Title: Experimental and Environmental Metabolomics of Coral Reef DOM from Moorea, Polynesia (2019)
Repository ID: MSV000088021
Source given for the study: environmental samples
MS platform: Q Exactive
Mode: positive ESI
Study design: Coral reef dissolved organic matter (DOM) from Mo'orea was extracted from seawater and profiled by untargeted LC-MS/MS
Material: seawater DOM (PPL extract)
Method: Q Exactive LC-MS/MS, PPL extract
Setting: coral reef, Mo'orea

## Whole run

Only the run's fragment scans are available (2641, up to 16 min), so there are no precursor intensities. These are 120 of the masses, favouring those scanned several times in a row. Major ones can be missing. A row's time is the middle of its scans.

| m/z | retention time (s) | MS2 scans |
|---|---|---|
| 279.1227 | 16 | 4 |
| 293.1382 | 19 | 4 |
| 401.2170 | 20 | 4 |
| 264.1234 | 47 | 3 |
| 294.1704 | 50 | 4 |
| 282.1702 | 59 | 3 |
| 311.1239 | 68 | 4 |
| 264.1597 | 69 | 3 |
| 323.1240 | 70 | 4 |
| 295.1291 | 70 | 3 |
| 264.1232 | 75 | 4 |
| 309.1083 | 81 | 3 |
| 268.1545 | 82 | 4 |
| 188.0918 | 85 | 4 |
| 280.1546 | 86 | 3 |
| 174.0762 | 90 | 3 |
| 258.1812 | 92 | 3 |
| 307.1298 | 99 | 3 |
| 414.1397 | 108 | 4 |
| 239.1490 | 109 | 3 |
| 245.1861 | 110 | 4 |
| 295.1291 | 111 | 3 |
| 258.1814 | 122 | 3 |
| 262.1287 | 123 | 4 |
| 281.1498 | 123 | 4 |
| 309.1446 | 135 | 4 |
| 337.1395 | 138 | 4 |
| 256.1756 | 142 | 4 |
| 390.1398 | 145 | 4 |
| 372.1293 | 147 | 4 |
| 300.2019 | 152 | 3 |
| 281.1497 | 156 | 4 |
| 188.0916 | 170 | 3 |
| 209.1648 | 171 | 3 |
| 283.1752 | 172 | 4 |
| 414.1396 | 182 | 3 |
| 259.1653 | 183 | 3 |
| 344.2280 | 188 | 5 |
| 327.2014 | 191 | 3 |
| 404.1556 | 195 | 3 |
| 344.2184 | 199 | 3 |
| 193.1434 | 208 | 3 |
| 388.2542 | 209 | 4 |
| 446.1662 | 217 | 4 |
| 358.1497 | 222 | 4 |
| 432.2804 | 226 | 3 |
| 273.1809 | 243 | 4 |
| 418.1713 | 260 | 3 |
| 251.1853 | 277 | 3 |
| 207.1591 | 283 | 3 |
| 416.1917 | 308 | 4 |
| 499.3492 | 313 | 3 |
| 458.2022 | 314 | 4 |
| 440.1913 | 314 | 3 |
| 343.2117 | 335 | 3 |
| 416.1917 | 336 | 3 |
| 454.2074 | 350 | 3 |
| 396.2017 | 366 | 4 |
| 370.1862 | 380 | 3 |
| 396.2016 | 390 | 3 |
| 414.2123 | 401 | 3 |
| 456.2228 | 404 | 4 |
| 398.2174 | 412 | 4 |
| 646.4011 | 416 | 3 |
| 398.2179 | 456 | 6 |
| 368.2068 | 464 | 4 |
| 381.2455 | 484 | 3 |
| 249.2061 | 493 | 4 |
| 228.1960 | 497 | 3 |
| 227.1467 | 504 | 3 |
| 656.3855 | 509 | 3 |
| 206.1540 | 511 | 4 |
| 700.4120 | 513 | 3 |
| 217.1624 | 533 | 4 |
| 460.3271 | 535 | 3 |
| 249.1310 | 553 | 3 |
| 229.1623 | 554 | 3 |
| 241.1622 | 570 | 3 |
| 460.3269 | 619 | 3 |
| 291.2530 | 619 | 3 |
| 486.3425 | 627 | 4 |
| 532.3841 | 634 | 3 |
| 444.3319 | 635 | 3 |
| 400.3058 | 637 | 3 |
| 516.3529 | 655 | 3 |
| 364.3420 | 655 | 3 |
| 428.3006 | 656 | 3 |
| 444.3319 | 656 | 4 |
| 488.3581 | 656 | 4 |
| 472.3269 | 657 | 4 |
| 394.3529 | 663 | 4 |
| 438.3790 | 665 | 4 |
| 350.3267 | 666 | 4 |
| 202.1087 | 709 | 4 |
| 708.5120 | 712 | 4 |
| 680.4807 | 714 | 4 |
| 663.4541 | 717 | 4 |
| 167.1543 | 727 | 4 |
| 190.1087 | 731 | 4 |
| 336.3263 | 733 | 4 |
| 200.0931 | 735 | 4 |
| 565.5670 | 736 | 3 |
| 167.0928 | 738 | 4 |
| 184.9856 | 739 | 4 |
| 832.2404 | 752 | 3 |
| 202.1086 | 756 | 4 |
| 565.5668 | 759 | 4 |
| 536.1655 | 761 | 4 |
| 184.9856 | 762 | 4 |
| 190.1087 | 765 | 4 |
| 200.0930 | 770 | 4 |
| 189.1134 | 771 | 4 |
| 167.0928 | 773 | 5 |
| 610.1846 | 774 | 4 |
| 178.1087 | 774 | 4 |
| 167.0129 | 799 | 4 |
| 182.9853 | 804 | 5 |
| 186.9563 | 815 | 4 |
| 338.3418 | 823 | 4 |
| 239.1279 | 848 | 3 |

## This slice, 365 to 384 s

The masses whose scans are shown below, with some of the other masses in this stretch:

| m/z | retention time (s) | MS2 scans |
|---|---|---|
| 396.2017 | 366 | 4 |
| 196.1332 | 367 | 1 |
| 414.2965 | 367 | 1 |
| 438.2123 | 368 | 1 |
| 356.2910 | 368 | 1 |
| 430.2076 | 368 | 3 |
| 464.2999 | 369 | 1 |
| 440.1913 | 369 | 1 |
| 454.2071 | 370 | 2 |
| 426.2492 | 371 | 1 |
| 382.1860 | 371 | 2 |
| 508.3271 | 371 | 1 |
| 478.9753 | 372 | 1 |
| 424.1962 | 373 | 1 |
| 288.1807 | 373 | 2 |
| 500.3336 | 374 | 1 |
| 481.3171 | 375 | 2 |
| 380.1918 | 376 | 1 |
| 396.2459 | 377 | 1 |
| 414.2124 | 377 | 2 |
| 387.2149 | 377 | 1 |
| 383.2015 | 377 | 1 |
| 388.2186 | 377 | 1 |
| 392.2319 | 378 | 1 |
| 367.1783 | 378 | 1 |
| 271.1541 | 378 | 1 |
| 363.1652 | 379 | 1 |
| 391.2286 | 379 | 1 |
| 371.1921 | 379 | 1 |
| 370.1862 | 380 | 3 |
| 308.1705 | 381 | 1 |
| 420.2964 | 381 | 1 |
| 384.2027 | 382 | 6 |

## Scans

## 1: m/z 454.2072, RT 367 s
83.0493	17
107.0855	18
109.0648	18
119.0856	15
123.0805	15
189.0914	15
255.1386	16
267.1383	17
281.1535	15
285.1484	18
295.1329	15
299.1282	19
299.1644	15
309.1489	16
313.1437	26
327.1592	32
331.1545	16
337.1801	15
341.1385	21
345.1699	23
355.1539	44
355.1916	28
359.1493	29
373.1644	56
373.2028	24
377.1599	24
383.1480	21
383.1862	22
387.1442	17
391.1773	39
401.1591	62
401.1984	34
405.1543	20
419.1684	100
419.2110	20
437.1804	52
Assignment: C22H32NO9+; most likely C22H28O9 as [M+NH4]+. No structure assigned. Confidence 0.90.
Annotated peaks:
- 83.0493 C5H7O+
- 107.0855 C8H11+
- 109.0648 C7H9O+
- 119.0856 C9H11+
- 123.0805 C8H11O+
- 189.0914 C12H13O2+
- 255.1386 C17H19O2+
- 281.1535 C19H21O2+
- 285.1484 C18H21O3+
- 295.1329 C19H19O3+
- 299.1644 C19H23O3+
- 309.1489 C20H21O3+
- 313.1437 C19H21O4+
- 327.1592 C20H23O4+
- 331.1545 C19H23O5+
- 341.1385 C20H21O5+
- 345.1699 C20H25O5+
- 355.1539 C21H23O5+
- 359.1493 C20H23O6+
- 373.1644 C21H25O6+
- 377.1599 C20H25O7+ loss of C2H7NO2
- 383.1480 C22H23O6+
- 387.1442 C21H23O7+
- 401.1591 C22H25O7+ loss of 2 H2O + NH3
- 405.1543 C21H25O8+
- 437.1804 C22H29O9+ loss of NH3

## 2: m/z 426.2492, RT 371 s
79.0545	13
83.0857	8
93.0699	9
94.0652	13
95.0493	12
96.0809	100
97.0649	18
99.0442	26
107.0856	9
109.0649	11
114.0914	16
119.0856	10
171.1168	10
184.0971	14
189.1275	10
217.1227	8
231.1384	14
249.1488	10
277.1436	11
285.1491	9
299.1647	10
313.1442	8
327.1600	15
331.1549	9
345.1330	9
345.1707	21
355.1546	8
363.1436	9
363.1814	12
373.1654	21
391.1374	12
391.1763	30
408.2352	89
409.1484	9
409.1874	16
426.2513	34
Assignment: Best ion formula, uncertain: C22H36NO7+. A better scan would help confirm this. Confidence 0.74.
Annotated peaks:
- 79.0545 C6H7+
- 83.0857 C6H11+
- 93.0699 C7H9+
- 94.0652 C6H8N+
- 95.0493 C6H7O+
- 96.0809 C6H10N+
- 97.0649 C6H9O+
- 99.0442 C5H7O2+
- 107.0856 C8H11+
- 109.0649 C7H9O+
- 114.0914 C6H12NO+
- 119.0856 C9H11+
- 171.1168 C13H15+
- 184.0971 C9H14NO3+
- 189.1275 C13H17O+
- 217.1227 C14H17O2+
- 231.1384 C15H19O2+
- 249.1488 C15H21O3+
- 277.1436 C16H21O4+
- 299.1647 C19H23O3+
- 313.1442 C19H21O4+
- 327.1600 C20H23O4+
- 331.1549 C19H23O5+
- 345.1707 C20H25O5+
- 363.1814 C20H27O6+
- 426.2513 C22H36NO7+ precursor

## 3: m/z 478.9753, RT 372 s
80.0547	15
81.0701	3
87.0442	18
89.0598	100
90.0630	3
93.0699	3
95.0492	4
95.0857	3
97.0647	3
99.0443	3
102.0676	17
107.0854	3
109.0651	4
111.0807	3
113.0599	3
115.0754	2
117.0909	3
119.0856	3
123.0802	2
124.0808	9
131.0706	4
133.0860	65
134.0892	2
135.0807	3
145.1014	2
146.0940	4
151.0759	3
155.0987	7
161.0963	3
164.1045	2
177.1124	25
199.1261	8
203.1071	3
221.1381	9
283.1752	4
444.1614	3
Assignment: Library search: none. No confident formula. By mass alone: 133.0860 C6H13O3+, 89.0598 C4H9O2+, 87.0442 C4H7O2+. Commonly read as 133.0860 (polyethylene glycol unit), 89.0598 (polyethylene glycol unit), though other structures fit.

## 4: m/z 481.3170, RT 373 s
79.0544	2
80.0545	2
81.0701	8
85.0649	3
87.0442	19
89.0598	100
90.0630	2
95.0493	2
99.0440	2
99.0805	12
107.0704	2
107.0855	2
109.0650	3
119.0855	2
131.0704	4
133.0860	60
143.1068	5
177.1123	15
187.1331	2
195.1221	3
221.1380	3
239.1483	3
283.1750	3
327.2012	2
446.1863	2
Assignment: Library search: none. Ranked ion formulas (unconfirmed): C27H45O7+, score 0.51. Under C27H45O7+: fragment formulas: 143.1068 C8H15O2+, 99.0805 C6H11O+, 87.0442 C4H7O2+, 81.0701 C6H9+.

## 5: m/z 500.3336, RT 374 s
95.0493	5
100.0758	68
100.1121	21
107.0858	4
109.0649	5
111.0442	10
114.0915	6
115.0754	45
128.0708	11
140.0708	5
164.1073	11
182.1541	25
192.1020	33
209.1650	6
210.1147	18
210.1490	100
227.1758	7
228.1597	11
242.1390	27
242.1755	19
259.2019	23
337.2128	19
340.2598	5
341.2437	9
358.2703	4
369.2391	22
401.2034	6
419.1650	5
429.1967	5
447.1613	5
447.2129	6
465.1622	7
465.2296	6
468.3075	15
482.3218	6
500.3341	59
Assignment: C25H46N3O7+; most likely C25H45N3O7 as [M+H]+. No structure assigned. Confidence 0.88.
Annotated peaks:
- 95.0493 C6H7O+
- 100.0758 C5H10NO+
- 100.1121 C6H14N+
- 107.0858 C8H11+
- 109.0649 C7H9O+
- 111.0442 C6H7O2+
- 114.0915 C6H12NO+
- 115.0754 C6H11O2+
- 128.0708 C6H10NO2+
- 140.0708 C7H10NO2+
- 164.1073 C10H14NO+
- 182.1541 C11H20NO+
- 192.1020 C11H14NO2+
- 209.1650 C12H21N2O+
- 210.1147 C14H14N2+•
- 210.1490 C12H20NO2+
- 227.1758 C12H23N2O2+
- 228.1597 C12H22NO3+
- 242.1390 C12H20NO4+
- 242.1755 C13H24NO3+
- 259.2019 C13H27N2O3+
- 337.2128 C18H29N2O4+
- 340.2598 C18H34N3O3+
- 341.2437 C18H33N2O4+
- 358.2703 C18H36N3O4+
- 369.2391 C19H33N2O5+
- 468.3075 C24H42N3O6+ loss of CH4O
- 482.3218 C25H44N3O6+ loss of H2O
- 500.3341 C25H46N3O7+ precursor

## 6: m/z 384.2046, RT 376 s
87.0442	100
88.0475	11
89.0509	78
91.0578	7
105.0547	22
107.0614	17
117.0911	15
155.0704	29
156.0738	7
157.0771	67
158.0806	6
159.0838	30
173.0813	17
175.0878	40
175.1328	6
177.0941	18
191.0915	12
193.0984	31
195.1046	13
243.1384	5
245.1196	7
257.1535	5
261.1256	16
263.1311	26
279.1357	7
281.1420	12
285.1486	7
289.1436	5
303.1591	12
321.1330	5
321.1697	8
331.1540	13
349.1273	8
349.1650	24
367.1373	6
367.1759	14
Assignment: Probably not a sample metabolite as such: calcium adduct ion, CaC15H36O8+. Confidence 0.57.

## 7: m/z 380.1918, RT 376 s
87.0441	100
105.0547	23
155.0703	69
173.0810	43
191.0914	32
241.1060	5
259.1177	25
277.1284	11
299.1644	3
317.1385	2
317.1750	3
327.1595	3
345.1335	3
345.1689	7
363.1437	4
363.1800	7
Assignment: Likely CC(O)CC(=O)OC(C)CC(=O)OC(C)CC(=O)OC(C)CC(=O)O (C16H26O9, [M+NH4]+). Confidence 0.71.
Candidates for C16H26O9 [M+NH4]+, with the chance of each:
- CC(O)CC(=O)OC(C)CC(=O)OC(C)CC(=O)OC(C)CC(=O)O 0.71
- none of these 0.29
Annotated peaks:
- 87.0441 C4H7O2+
- 105.0547 C4H9O3+
- 155.0703 C8H11O3+
- 173.0810 C8H13O4+
- 191.0914 C8H15O5+
- 259.1177 C12H19O6+
- 277.1284 C12H21O7+

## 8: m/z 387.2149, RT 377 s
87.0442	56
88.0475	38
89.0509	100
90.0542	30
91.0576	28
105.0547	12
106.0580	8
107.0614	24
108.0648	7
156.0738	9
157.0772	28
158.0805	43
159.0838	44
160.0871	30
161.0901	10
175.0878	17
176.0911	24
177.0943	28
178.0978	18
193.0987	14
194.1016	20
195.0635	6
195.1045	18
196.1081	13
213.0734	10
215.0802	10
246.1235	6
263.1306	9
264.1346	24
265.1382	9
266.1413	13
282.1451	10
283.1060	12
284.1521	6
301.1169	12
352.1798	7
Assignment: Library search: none. No confident formula. By mass alone: 160.0871 C9H10N3+, 105.0547 C4H9O3+, 87.0442 C4H7O2+.

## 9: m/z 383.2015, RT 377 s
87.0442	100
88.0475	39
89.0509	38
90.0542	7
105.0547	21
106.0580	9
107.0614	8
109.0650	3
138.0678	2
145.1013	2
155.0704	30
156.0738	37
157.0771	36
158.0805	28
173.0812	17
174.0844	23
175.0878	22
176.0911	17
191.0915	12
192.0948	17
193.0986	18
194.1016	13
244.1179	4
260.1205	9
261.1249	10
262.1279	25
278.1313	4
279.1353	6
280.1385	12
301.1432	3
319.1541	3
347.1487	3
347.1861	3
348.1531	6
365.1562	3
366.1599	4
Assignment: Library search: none. No confident formula. By mass alone: 173.0812 C8H13O4+, 155.0704 C8H11O3+, 105.0547 C4H9O3+, 87.0442 C4H7O2+.

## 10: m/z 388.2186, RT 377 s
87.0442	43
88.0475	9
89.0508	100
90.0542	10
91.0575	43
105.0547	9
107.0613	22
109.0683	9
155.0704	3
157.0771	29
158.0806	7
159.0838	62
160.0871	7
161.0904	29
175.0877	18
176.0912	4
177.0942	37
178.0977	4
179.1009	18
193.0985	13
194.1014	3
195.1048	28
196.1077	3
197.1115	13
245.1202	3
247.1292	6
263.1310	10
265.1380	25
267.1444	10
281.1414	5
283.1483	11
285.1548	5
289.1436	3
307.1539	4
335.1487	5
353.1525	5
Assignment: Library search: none. No confident formula. By mass alone: 105.0547 C4H9O3+, 87.0442 C4H7O2+.

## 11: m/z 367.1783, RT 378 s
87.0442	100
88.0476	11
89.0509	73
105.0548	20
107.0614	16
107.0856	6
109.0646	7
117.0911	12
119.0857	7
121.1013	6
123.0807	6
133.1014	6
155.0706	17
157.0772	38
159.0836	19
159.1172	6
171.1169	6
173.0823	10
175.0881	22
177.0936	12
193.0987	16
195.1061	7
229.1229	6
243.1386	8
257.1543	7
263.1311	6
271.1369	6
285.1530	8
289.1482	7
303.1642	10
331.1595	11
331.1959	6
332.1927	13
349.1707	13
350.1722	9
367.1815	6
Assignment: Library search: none. No confident formula. By mass alone: 173.0823 C9H9N4+, 171.1169 C13H15+, 159.1172 C12H15+, 155.0706 C8H11O3+, 133.1014 C10H13+, 123.0807 C8H11O+, 121.1013 C9H13+, 119.0857 C9H11+, 117.0911 C6H13O2+, 109.0646 C7H9O+, 107.0856 C8H11+, 105.0548 C4H9O3+, 87.0442 C4H7O2+.

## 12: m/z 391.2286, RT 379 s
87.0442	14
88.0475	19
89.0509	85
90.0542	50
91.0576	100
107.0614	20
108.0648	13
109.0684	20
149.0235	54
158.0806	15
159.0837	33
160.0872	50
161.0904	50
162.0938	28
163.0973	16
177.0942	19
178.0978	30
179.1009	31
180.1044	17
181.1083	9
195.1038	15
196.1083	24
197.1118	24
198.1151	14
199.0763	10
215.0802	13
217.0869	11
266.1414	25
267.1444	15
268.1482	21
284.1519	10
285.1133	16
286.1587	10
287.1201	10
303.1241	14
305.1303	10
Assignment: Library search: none. No confident formula. By mass alone: 160.0872 C9H10N3+, 87.0442 C4H7O2+.

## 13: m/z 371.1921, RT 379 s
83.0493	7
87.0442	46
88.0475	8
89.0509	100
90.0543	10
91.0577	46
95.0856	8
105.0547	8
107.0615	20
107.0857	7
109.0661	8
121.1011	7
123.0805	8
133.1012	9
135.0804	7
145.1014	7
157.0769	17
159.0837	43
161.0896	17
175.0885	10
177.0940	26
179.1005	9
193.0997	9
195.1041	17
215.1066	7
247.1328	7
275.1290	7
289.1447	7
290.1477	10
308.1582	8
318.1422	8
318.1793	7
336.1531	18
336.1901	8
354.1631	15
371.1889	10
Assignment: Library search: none. No confident formula. By mass alone: 145.1014 C11H13+, 135.0804 C9H11O+, 133.1012 C10H13+, 123.0805 C8H11O+, 121.1011 C9H13+, 107.0857 C8H11+, 105.0547 C4H9O3+, 95.0856 C7H11+, 87.0442 C4H7O2+, 83.0493 C5H7O+.

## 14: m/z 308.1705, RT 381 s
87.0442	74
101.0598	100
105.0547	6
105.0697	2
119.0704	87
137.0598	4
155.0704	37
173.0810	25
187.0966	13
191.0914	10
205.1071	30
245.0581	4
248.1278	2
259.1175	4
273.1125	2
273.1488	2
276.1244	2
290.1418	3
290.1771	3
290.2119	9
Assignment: Tentatively COC(=O)CC(C)OC(=O)CC(C)OC(=O)CC(C)O (C13H22O7, [M+NH4]+). Confidence 0.51.
Candidates for C13H22O7 [M+NH4]+, with the chance of each:
- COC(=O)CC(C)OC(=O)CC(C)OC(=O)CC(C)O 0.51
- none of these 0.49
Annotated peaks:
- 87.0442 C4H7O2+
- 101.0598 C5H9O2+
- 105.0547 C4H9O3+
- 119.0704 C5H11O3+
- 155.0704 C8H11O3+
- 173.0810 C8H13O4+
- 187.0966 C9H15O4+
- 191.0914 C8H15O5+
- 205.1071 C9H17O5+

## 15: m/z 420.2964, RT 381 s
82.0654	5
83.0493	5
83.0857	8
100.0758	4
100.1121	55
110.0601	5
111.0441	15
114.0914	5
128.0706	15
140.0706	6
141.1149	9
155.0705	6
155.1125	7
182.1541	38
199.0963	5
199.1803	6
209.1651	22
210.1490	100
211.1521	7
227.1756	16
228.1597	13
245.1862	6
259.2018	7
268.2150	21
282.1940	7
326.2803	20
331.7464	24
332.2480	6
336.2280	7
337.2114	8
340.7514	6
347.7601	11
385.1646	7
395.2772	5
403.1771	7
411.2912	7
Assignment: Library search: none. Ranked ion formulas (unconfirmed): C21H42NO7+, score 0.20; C22H46NO2S2+, score 0.13. By mass alone: 155.0705 C8H11O3+, 140.0706 C7H10NO2+, 128.0706 C6H10NO2+, 111.0441 C6H7O2+, 110.0601 C6H8NO+, 100.1121 C6H14N+, 83.0857 C6H11+, 82.0654 C5H8N+.

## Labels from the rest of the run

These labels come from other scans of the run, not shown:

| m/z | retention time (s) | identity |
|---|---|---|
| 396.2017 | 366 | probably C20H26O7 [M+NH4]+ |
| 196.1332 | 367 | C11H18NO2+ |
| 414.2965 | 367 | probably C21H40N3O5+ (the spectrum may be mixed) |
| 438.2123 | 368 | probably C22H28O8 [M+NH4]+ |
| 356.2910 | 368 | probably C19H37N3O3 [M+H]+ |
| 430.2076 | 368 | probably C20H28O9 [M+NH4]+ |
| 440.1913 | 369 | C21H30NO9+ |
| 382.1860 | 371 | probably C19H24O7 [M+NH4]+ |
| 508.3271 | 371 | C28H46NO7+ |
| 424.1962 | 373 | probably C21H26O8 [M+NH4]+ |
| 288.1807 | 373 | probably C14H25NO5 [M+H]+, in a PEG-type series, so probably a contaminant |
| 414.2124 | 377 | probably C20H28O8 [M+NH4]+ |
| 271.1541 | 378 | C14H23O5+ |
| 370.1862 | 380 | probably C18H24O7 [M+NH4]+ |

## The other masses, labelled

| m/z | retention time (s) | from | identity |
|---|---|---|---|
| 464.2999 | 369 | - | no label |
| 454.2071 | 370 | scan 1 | probably C22H28O9 [M+NH4]+ |
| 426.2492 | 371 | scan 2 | tentatively C22H36NO7+ |
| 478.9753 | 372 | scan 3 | no label |
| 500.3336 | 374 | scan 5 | probably C25H45N3O7 [M+H]+ |
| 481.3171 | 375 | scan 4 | no label |
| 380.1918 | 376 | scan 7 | likely CC(O)CC(=O)OC(C)CC(=O)OC(C)CC(=O)OC(C)CC(=O)O, C16H26O9 [M+NH4]+ |
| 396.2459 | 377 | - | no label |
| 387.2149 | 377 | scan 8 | no label |
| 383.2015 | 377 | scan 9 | no label |
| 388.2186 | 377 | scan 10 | no label |
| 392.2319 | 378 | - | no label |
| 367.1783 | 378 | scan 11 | no label |
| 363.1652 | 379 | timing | probably [M+H]+ of the molecule that gives 380.1918 (C16H26O9) |
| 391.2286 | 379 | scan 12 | no label |
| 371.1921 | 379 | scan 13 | no label |
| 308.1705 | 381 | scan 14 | tentatively COC(=O)CC(C)OC(=O)CC(C)OC(=O)CC(C)O, C13H22O7 [M+NH4]+ |
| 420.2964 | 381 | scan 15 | no label |
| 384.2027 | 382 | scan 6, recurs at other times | probably a calcium adduct ion (perhaps background, or a peak's tail) |

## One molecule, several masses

- At 376 s, 2 masses probably come from one molecule, likely CC(O)CC(=O)OC(C)CC(=O)OC(C)CC(=O)OC(C)CC(=O)O (C16H26O9): 380.1918 [M+NH4]+ and 363.1652 [M+H]+.